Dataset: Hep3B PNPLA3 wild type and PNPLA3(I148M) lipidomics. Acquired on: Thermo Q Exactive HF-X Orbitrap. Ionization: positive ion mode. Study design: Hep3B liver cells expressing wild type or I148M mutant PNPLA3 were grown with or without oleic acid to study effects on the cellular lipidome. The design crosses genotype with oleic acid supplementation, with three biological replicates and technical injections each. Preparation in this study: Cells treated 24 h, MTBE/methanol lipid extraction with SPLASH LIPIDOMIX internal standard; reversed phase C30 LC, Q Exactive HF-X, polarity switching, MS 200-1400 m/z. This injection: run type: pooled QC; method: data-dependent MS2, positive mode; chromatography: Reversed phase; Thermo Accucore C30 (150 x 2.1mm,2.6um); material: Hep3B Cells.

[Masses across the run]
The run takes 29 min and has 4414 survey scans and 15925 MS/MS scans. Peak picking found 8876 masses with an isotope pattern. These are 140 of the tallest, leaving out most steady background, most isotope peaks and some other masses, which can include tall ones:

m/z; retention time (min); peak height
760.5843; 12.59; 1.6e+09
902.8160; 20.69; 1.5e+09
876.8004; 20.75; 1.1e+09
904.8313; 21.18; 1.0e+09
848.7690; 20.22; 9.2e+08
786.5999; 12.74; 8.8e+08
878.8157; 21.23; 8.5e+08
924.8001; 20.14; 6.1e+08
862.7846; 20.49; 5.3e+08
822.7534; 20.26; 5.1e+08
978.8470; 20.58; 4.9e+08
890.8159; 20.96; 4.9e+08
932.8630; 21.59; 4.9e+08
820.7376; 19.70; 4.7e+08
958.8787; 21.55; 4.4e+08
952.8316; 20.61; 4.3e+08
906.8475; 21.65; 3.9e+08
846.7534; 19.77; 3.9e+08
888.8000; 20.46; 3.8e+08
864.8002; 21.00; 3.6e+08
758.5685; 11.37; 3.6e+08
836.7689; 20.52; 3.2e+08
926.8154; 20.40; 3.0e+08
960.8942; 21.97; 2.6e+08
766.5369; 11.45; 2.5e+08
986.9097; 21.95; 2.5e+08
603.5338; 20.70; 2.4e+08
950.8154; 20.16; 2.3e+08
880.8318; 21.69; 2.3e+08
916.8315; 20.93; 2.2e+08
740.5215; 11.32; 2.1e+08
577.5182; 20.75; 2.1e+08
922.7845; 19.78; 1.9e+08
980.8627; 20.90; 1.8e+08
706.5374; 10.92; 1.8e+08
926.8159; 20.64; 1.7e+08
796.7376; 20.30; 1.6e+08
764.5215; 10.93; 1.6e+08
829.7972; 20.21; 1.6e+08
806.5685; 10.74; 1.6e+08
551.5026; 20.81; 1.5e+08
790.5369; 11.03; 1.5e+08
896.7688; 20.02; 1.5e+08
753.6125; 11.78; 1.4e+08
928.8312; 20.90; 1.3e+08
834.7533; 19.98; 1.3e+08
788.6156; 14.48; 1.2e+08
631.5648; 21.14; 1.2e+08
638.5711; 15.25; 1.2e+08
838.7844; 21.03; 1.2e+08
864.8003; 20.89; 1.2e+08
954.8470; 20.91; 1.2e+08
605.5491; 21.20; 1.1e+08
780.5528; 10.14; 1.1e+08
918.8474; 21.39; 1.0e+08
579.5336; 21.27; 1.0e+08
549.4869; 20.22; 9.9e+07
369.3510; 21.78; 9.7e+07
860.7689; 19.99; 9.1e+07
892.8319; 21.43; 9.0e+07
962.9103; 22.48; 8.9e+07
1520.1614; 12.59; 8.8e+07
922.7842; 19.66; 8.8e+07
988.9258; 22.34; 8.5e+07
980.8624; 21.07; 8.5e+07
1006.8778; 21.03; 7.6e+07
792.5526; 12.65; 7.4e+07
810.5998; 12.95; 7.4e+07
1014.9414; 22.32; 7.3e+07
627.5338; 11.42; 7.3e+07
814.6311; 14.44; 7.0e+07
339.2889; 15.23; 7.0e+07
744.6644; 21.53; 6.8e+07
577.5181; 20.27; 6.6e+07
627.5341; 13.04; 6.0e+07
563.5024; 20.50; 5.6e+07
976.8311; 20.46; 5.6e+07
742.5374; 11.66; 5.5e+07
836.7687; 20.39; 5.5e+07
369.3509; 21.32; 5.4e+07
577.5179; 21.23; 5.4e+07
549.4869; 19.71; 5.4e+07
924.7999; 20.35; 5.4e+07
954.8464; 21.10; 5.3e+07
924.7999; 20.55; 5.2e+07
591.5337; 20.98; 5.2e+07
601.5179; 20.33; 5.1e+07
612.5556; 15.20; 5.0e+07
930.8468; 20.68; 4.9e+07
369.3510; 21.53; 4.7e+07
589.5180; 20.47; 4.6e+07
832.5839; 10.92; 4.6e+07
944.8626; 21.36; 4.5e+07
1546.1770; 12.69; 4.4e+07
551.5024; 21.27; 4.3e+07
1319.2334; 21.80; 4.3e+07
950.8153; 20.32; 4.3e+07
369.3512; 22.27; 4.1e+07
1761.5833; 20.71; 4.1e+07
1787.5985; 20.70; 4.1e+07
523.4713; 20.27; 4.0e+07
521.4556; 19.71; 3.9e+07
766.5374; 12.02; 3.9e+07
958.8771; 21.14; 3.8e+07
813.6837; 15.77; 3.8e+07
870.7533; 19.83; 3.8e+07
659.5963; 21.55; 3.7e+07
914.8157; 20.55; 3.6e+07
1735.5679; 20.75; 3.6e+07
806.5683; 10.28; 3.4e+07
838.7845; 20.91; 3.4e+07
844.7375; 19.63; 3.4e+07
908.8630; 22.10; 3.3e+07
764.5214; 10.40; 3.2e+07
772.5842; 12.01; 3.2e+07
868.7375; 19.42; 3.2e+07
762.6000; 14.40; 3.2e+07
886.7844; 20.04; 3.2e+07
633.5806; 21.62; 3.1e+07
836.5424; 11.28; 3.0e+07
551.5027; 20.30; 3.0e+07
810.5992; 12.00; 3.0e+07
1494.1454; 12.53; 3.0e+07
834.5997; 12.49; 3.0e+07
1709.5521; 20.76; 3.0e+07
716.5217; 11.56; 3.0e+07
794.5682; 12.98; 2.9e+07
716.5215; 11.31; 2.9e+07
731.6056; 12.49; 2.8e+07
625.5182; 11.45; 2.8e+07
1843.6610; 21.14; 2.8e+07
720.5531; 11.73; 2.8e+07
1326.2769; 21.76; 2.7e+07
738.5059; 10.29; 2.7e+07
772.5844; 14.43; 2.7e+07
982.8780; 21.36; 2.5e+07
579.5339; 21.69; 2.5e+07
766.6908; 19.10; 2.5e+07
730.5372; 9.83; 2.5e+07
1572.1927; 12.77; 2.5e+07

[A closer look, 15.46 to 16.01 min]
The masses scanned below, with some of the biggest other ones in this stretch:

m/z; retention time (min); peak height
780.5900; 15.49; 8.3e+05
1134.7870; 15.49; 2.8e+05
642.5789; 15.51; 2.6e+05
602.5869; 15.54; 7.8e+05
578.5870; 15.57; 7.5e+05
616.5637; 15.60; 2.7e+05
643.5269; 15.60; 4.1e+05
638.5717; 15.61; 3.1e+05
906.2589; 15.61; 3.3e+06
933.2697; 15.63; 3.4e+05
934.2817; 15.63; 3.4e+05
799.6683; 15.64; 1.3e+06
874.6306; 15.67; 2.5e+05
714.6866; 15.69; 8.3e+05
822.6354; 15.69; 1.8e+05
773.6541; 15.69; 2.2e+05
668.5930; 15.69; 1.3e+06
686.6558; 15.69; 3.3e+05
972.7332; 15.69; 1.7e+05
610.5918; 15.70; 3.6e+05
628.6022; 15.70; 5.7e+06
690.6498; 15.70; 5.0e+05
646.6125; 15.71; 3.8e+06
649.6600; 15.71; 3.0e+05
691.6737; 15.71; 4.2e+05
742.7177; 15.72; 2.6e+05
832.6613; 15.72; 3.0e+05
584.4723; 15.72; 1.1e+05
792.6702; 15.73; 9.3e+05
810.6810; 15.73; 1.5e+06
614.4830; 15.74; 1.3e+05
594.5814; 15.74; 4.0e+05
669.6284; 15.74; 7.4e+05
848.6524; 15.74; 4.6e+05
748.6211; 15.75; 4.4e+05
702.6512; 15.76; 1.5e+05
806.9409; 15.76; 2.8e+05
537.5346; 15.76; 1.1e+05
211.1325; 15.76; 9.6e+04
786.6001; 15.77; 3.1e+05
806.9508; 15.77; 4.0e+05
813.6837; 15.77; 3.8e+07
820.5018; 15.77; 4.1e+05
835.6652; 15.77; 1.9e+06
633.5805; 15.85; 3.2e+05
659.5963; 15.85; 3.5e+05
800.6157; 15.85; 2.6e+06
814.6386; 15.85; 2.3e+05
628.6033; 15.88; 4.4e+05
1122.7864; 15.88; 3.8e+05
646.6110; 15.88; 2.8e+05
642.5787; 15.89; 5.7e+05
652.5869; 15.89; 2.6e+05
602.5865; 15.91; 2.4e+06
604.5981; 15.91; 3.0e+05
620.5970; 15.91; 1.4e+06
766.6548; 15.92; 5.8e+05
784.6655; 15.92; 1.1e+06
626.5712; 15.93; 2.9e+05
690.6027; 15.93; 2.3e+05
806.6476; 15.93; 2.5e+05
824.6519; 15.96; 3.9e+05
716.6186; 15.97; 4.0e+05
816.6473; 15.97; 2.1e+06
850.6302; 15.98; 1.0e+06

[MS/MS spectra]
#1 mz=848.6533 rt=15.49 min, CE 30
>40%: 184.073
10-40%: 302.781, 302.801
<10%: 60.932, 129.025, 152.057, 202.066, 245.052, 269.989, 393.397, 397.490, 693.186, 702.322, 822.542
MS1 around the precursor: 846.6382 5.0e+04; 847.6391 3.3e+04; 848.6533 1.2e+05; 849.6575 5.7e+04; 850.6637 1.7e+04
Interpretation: Lipid: PC O-42:6 (C50H90NO7P, [M+H]+).
Peaks: 184.073: C5H15NO4P+; 202.066: C15H8N+

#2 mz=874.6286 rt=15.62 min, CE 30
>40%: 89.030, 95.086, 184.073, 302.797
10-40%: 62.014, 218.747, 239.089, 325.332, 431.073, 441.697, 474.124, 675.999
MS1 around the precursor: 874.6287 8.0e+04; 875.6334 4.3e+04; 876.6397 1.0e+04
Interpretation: Precursor ion composition C51H89NO8P+; no structure assigned.
Peaks: 95.086: C7H11+; 184.073: C5H15NO4P+

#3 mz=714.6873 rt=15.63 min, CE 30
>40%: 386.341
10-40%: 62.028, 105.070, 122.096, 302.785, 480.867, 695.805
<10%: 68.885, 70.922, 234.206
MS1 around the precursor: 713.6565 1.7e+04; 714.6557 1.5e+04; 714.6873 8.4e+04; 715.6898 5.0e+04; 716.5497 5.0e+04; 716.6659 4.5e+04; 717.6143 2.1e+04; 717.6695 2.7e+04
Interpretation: No confident match or formula.

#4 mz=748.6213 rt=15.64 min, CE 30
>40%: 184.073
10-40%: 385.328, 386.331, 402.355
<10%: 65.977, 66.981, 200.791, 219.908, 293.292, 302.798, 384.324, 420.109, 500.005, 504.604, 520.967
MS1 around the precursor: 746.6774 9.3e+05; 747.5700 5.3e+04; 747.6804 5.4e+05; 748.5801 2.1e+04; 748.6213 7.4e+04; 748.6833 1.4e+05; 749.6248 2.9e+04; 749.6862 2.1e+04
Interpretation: Tentatively the lipid PC O-34:0 (C42H86NO7P, [M+H]+). A better scan would help confirm this. (p = 0.69) The spectrum may be mixed.
Peaks: 184.073: C5H15NO4P+

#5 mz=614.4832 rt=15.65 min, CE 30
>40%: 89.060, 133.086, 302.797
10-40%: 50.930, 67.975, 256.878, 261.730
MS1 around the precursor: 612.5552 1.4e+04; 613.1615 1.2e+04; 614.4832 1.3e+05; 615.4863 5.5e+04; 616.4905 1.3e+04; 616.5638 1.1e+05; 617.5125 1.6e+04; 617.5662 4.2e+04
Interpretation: Tentative composition C31H68NO10+. (p = 0.69).
Candidates for C31H64O10 [M+NH4]+, with the chance of each: 0.16 CCCCCCCCCCCCCOCCOCCOCCOCCOCCOCCOCCOCCOCCO; 0.84 not listed
Peaks: 89.060: C4H9O2+; 133.086: C6H13O3+

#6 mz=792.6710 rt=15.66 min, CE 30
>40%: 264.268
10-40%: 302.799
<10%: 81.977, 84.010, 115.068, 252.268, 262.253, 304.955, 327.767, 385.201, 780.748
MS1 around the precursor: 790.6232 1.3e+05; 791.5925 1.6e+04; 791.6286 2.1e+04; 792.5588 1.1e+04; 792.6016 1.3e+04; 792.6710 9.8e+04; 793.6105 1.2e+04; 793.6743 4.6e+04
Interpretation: Tentative composition C48H90NO7+.

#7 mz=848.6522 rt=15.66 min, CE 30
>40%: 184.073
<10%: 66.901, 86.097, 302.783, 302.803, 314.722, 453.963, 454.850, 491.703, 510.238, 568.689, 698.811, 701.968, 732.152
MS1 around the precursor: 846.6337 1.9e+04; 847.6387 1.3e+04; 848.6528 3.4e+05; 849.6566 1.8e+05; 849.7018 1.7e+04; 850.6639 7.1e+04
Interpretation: Lipid: PC O-42:6 (C50H90NO7P, [M+H]+).
Peaks: 184.073: C5H15NO4P+

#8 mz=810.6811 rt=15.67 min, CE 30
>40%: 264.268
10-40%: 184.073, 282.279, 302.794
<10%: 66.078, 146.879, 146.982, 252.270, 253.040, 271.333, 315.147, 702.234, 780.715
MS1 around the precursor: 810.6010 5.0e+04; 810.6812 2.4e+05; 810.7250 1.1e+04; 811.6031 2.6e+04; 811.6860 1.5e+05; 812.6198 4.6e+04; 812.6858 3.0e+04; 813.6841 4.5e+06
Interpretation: Level 3: HexCer 18:1;O2/24:1 | C48H91NO8 | [M+H]+.
Peaks: 252.270: C17H34N+; 282.279: C18H36NO+

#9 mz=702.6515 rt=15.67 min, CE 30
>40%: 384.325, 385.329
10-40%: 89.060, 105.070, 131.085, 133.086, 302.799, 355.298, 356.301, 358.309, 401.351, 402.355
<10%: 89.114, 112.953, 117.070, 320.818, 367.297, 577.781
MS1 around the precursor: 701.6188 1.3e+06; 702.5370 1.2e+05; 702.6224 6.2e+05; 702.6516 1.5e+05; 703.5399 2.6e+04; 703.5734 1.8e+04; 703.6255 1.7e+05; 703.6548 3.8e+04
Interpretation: Unknown. The spectrum may be mixed.

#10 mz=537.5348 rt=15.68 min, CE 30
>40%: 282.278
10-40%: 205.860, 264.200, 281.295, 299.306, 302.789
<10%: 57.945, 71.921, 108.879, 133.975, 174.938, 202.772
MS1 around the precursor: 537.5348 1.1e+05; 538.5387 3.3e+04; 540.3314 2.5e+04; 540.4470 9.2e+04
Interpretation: Ion C34H69N2O2+, likely [M+H]+ of C34H68N2O2; structure open.

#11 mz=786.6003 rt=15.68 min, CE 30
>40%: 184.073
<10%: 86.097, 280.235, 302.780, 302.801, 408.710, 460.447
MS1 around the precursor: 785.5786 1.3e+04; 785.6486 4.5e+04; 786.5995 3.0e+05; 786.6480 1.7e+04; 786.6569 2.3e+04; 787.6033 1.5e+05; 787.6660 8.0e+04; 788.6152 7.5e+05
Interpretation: PC 36:2, C44H84NO8P, [M+H]+; phosphatidylcholine by its class-specific fragments.
Peaks: 86.097: C5H12N+; 184.073: C5H15NO4P+

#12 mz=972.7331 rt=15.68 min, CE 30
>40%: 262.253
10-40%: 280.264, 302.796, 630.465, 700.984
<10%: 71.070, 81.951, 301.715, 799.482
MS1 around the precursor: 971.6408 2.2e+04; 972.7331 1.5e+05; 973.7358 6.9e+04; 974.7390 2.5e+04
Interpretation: Tentative composition C54H102NO13+.

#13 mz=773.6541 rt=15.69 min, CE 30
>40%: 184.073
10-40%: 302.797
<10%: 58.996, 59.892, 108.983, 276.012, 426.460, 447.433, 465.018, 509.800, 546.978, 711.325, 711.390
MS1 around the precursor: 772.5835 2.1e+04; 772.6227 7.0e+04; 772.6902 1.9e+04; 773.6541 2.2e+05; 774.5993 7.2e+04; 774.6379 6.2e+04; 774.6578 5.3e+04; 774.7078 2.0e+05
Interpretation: SM 39:1;O2, C44H89N2O6P, [M+H]+; sphingomyelin by its class-specific fragments.
Peaks: 184.073: C5H15NO4P+

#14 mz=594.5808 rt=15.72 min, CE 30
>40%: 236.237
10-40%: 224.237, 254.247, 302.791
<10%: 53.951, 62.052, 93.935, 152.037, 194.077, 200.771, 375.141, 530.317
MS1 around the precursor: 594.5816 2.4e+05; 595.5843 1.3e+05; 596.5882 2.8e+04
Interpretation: Tentatively the lipid Cer 38:1;O2 (C38H75NO3, [M+H]+). (p = 0.54).
Peaks: 224.237: C15H30N+; 236.237: C16H30N+

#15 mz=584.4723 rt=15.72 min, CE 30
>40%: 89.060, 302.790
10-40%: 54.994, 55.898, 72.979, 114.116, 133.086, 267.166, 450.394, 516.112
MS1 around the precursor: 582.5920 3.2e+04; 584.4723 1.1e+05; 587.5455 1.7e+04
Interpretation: Tentative composition C30H66NO9+. Much of the strong signal is not assigned to this ion.

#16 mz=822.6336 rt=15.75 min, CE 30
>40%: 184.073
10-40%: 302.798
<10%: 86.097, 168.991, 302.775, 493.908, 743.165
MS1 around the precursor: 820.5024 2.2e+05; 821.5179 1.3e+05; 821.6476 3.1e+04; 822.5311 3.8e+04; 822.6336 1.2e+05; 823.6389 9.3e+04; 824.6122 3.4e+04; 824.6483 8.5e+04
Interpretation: Level 3: PC O-40:5 | C48H88NO7P | [M+H]+.
Peaks: 86.097: C5H12N+; 168.991: C3H6O6P+; 184.073: C5H15NO4P+

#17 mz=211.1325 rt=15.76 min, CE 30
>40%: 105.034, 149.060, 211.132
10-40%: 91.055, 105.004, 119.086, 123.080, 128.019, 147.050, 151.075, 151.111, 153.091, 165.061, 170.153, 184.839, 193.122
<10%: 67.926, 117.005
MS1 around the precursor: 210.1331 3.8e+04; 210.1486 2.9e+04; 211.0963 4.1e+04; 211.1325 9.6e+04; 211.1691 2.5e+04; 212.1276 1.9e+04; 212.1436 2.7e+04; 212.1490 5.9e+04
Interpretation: Ion C12H19O3+, likely [M+H]+ of C12H18O3; structure open. (p = 0.72).
Peaks: 91.055: C7H7+; 105.034: C7H5O+; 119.086: C9H11+ (loss of C3H8O3); 123.080: C8H11O+ (loss of C4H8O2); 149.060: C9H9O2+; 151.075: C9H11O2+ (loss of C3H8O); 151.111: C10H15O+ (loss of C2H4O2); 153.091: C9H13O2+ (loss of C3H6O); 193.122: C12H17O2+ (loss of H2O); 211.132: precursor

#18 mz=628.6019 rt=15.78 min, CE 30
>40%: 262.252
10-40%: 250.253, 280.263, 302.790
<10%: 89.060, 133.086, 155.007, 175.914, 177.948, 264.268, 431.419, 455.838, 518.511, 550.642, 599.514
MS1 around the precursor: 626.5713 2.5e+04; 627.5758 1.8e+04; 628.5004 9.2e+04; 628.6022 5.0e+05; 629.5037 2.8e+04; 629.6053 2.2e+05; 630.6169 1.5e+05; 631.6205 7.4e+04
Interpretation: Composition C42H78NO2+; not identified further.

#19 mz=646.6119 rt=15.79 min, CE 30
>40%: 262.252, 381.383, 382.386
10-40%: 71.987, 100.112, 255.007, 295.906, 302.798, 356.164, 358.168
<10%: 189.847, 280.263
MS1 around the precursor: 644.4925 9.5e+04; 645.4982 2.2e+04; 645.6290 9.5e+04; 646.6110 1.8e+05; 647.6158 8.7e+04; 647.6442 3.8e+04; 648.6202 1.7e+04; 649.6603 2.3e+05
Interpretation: Tentative composition C42H80NO3+. Much of the strong signal is not assigned to this ion.

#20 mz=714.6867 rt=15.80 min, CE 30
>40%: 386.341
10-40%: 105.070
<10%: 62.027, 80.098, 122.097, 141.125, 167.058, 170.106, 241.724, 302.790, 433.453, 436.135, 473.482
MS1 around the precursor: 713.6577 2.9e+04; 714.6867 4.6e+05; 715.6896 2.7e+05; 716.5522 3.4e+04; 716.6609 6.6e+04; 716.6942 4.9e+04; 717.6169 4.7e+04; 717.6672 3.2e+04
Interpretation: Not annotated.

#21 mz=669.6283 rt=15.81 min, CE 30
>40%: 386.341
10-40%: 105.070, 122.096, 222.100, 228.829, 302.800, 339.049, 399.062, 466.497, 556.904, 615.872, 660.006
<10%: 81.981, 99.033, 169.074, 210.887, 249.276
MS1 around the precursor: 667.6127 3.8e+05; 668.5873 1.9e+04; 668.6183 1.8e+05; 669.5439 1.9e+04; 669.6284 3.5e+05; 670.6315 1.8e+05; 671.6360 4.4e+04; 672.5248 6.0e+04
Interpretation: Tentative composition C44H81N2O2+. Another ion of the same compound would help confirm this.

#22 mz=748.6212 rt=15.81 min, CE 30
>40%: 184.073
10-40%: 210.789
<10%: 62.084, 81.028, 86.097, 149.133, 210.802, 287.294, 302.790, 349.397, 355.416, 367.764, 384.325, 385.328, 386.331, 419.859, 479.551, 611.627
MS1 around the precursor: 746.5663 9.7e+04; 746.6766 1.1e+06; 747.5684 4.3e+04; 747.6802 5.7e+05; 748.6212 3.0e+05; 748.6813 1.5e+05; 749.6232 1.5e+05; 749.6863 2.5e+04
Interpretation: Lipid: PC O-34:0 (C42H86NO7P, [M+H]+).
Peaks: 86.097: C5H12N+; 184.073: C5H15NO4P+

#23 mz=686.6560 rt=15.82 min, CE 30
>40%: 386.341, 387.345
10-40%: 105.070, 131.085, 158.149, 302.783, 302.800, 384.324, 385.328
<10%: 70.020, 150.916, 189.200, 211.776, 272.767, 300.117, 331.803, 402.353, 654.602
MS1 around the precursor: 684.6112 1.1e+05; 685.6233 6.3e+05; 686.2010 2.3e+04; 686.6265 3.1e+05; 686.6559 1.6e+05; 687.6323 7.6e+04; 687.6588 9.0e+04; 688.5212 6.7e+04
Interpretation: No annotation. The spectrum may be mixed.

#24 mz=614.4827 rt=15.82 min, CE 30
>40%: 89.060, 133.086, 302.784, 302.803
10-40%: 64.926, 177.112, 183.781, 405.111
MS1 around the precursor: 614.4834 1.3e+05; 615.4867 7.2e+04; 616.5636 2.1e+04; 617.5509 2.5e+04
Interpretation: Tentative composition C31H68NO10+. (p = 0.69).
Candidates for C31H64O10 [M+NH4]+, with the chance of each: 0.21 CCCCCCCCCCCCCOCCOCCOCCOCCOCCOCCOCCOCCOCCO; 0.79 not listed
Peaks: 89.060: C4H9O2+; 133.086: C6H13O3+; 177.112: C8H17O4+

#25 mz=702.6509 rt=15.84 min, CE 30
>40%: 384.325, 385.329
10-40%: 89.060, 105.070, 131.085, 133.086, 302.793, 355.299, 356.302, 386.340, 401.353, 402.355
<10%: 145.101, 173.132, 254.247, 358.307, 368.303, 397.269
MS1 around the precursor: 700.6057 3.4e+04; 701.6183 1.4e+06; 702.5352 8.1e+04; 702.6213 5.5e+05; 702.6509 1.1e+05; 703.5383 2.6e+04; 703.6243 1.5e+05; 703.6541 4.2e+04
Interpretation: Unassigned. The spectrum may be mixed.

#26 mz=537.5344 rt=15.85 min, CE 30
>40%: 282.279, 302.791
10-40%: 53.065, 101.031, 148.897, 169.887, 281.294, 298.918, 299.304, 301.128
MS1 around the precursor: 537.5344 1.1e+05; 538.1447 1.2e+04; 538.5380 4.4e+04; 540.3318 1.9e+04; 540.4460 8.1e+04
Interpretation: Ion C34H69N2O2+, likely [M+H]+ of C34H68N2O2; structure open.

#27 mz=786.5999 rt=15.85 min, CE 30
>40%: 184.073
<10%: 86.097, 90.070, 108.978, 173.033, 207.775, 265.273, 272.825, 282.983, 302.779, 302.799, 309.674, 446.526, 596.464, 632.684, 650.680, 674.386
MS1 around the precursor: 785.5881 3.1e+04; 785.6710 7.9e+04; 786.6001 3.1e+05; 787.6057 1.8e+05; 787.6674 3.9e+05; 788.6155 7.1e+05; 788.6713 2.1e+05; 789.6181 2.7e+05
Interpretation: [M+H]+ of PC 36:2, C44H84NO8P (rule-based lipid annotation).
Peaks: 86.097: C5H12N+; 184.073: C5H15NO4P+

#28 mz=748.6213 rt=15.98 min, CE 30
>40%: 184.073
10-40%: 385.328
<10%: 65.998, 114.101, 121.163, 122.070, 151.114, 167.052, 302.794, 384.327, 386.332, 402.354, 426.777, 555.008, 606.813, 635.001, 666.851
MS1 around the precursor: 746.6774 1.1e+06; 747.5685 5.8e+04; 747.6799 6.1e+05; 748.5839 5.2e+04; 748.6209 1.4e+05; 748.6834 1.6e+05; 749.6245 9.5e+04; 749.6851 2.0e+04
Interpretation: Tentatively the lipid PC O-34:0 (C42H86NO7P, [M+H]+). A better scan would help confirm this. (p = 0.69) The spectrum may be mixed.
Peaks: 65.998: C3NO+; 184.073: C5H15NO4P+; 384.327: C26H42NO+

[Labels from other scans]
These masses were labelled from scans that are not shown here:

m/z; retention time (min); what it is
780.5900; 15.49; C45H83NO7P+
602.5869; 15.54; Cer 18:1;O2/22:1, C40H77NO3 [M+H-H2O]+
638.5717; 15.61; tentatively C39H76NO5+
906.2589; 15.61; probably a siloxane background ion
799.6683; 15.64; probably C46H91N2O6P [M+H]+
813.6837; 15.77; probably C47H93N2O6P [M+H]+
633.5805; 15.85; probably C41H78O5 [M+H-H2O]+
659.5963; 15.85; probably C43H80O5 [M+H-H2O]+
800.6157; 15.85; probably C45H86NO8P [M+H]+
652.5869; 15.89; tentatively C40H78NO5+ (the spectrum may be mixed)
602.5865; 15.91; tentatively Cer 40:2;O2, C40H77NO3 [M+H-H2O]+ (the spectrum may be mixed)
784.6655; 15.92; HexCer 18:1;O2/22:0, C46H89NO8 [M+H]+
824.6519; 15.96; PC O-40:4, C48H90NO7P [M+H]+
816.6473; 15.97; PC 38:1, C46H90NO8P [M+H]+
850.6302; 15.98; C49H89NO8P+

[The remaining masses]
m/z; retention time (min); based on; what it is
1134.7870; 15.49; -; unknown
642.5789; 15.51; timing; probably [M+Na]+ of the molecule that gives 602.5869 (Cer 18:1;O2/22:1)
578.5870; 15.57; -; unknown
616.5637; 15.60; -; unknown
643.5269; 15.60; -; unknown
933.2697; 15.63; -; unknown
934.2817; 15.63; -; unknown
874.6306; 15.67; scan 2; C51H89NO8P+
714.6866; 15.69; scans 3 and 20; unknown
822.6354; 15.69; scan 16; PC O-40:5, C48H88NO7P [M+H]+
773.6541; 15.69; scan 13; SM 39:1;O2, C44H89N2O6P [M+H]+
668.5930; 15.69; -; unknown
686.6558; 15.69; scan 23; unknown
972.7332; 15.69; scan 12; tentatively C54H102NO13+
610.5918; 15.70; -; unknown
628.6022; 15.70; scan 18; probably C42H78NO2+
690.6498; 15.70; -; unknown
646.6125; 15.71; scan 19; tentatively C42H80NO3+ (the spectrum may be mixed)
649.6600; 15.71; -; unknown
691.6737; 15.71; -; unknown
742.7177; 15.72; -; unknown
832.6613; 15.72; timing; probably [M+Na]+ of the molecule that gives 810.6810 (HexCer 18:1;O2/24:1)
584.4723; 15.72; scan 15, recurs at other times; tentatively C30H66NO9+ (the spectrum may be mixed) (perhaps background, or a peak's tail)
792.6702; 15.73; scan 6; tentatively C48H90NO7+
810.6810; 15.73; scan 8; HexCer 18:1;O2/24:1, C48H91NO8 [M+H]+
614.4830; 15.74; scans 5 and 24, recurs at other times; tentatively C31H68NO10+ (perhaps background, or a peak's tail)
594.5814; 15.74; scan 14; tentatively Cer 38:1;O2, C38H75NO3 [M+H]+
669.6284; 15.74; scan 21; tentatively C44H81N2O2+
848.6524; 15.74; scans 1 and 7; PC O-42:6, C50H90NO7P [M+H]+
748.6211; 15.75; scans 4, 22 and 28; PC O-34:0, C42H86NO7P [M+H]+
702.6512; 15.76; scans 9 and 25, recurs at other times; unknown (perhaps background, or a peak's tail)
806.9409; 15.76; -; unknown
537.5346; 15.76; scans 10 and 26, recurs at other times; probably C34H68N2O2 [M+H]+ (perhaps background, or a peak's tail)
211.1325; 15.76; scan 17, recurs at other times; probably C12H18O3 [M+H]+ (perhaps background, or a peak's tail)
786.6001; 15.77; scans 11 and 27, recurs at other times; PC 36:2, C44H84NO8P [M+H]+ (perhaps background, or a peak's tail)
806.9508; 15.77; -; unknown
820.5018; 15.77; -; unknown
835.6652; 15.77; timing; probably [M+Na]+ of the molecule that gives 813.6837 (C47H93N2O6P)
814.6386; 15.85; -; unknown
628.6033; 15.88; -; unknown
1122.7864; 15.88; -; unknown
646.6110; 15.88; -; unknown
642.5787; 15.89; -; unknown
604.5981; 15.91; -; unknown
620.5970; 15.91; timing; probably [M+H]+ of the molecule that gives 602.5865 (tentatively Cer 40:2;O2)
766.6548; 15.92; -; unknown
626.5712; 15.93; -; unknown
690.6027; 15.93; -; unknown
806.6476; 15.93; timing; probably [M+Na]+ of the molecule that gives 784.6655 (HexCer 18:1;O2/22:0)
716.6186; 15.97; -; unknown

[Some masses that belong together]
- At 15.54 min, 2 masses probably come from one molecule, Cer 18:1;O2/22:1 (C40H77NO3): 602.5869 [M+H-H2O]+ and 642.5789 [M+Na]+.
- At 15.73 min, 2 masses probably come from one molecule, HexCer 18:1;O2/24:1 (C48H91NO8): 810.6810 [M+H]+ and 832.6613 [M+Na]+.
- At 15.77 min, 2 masses probably come from one molecule, C47H93N2O6P: 813.6837 [M+H]+ and 835.6652 [M+Na]+.
- At 15.91 min, 2 masses probably come from one molecule, tentatively Cer 40:2;O2 (C40H77NO3): 602.5865 [M+H-H2O]+ and 620.5970 [M+H]+.
- At 15.92 min, 2 masses probably come from one molecule, HexCer 18:1;O2/22:0 (C46H89NO8): 784.6655 [M+H]+ and 806.6476 [M+Na]+.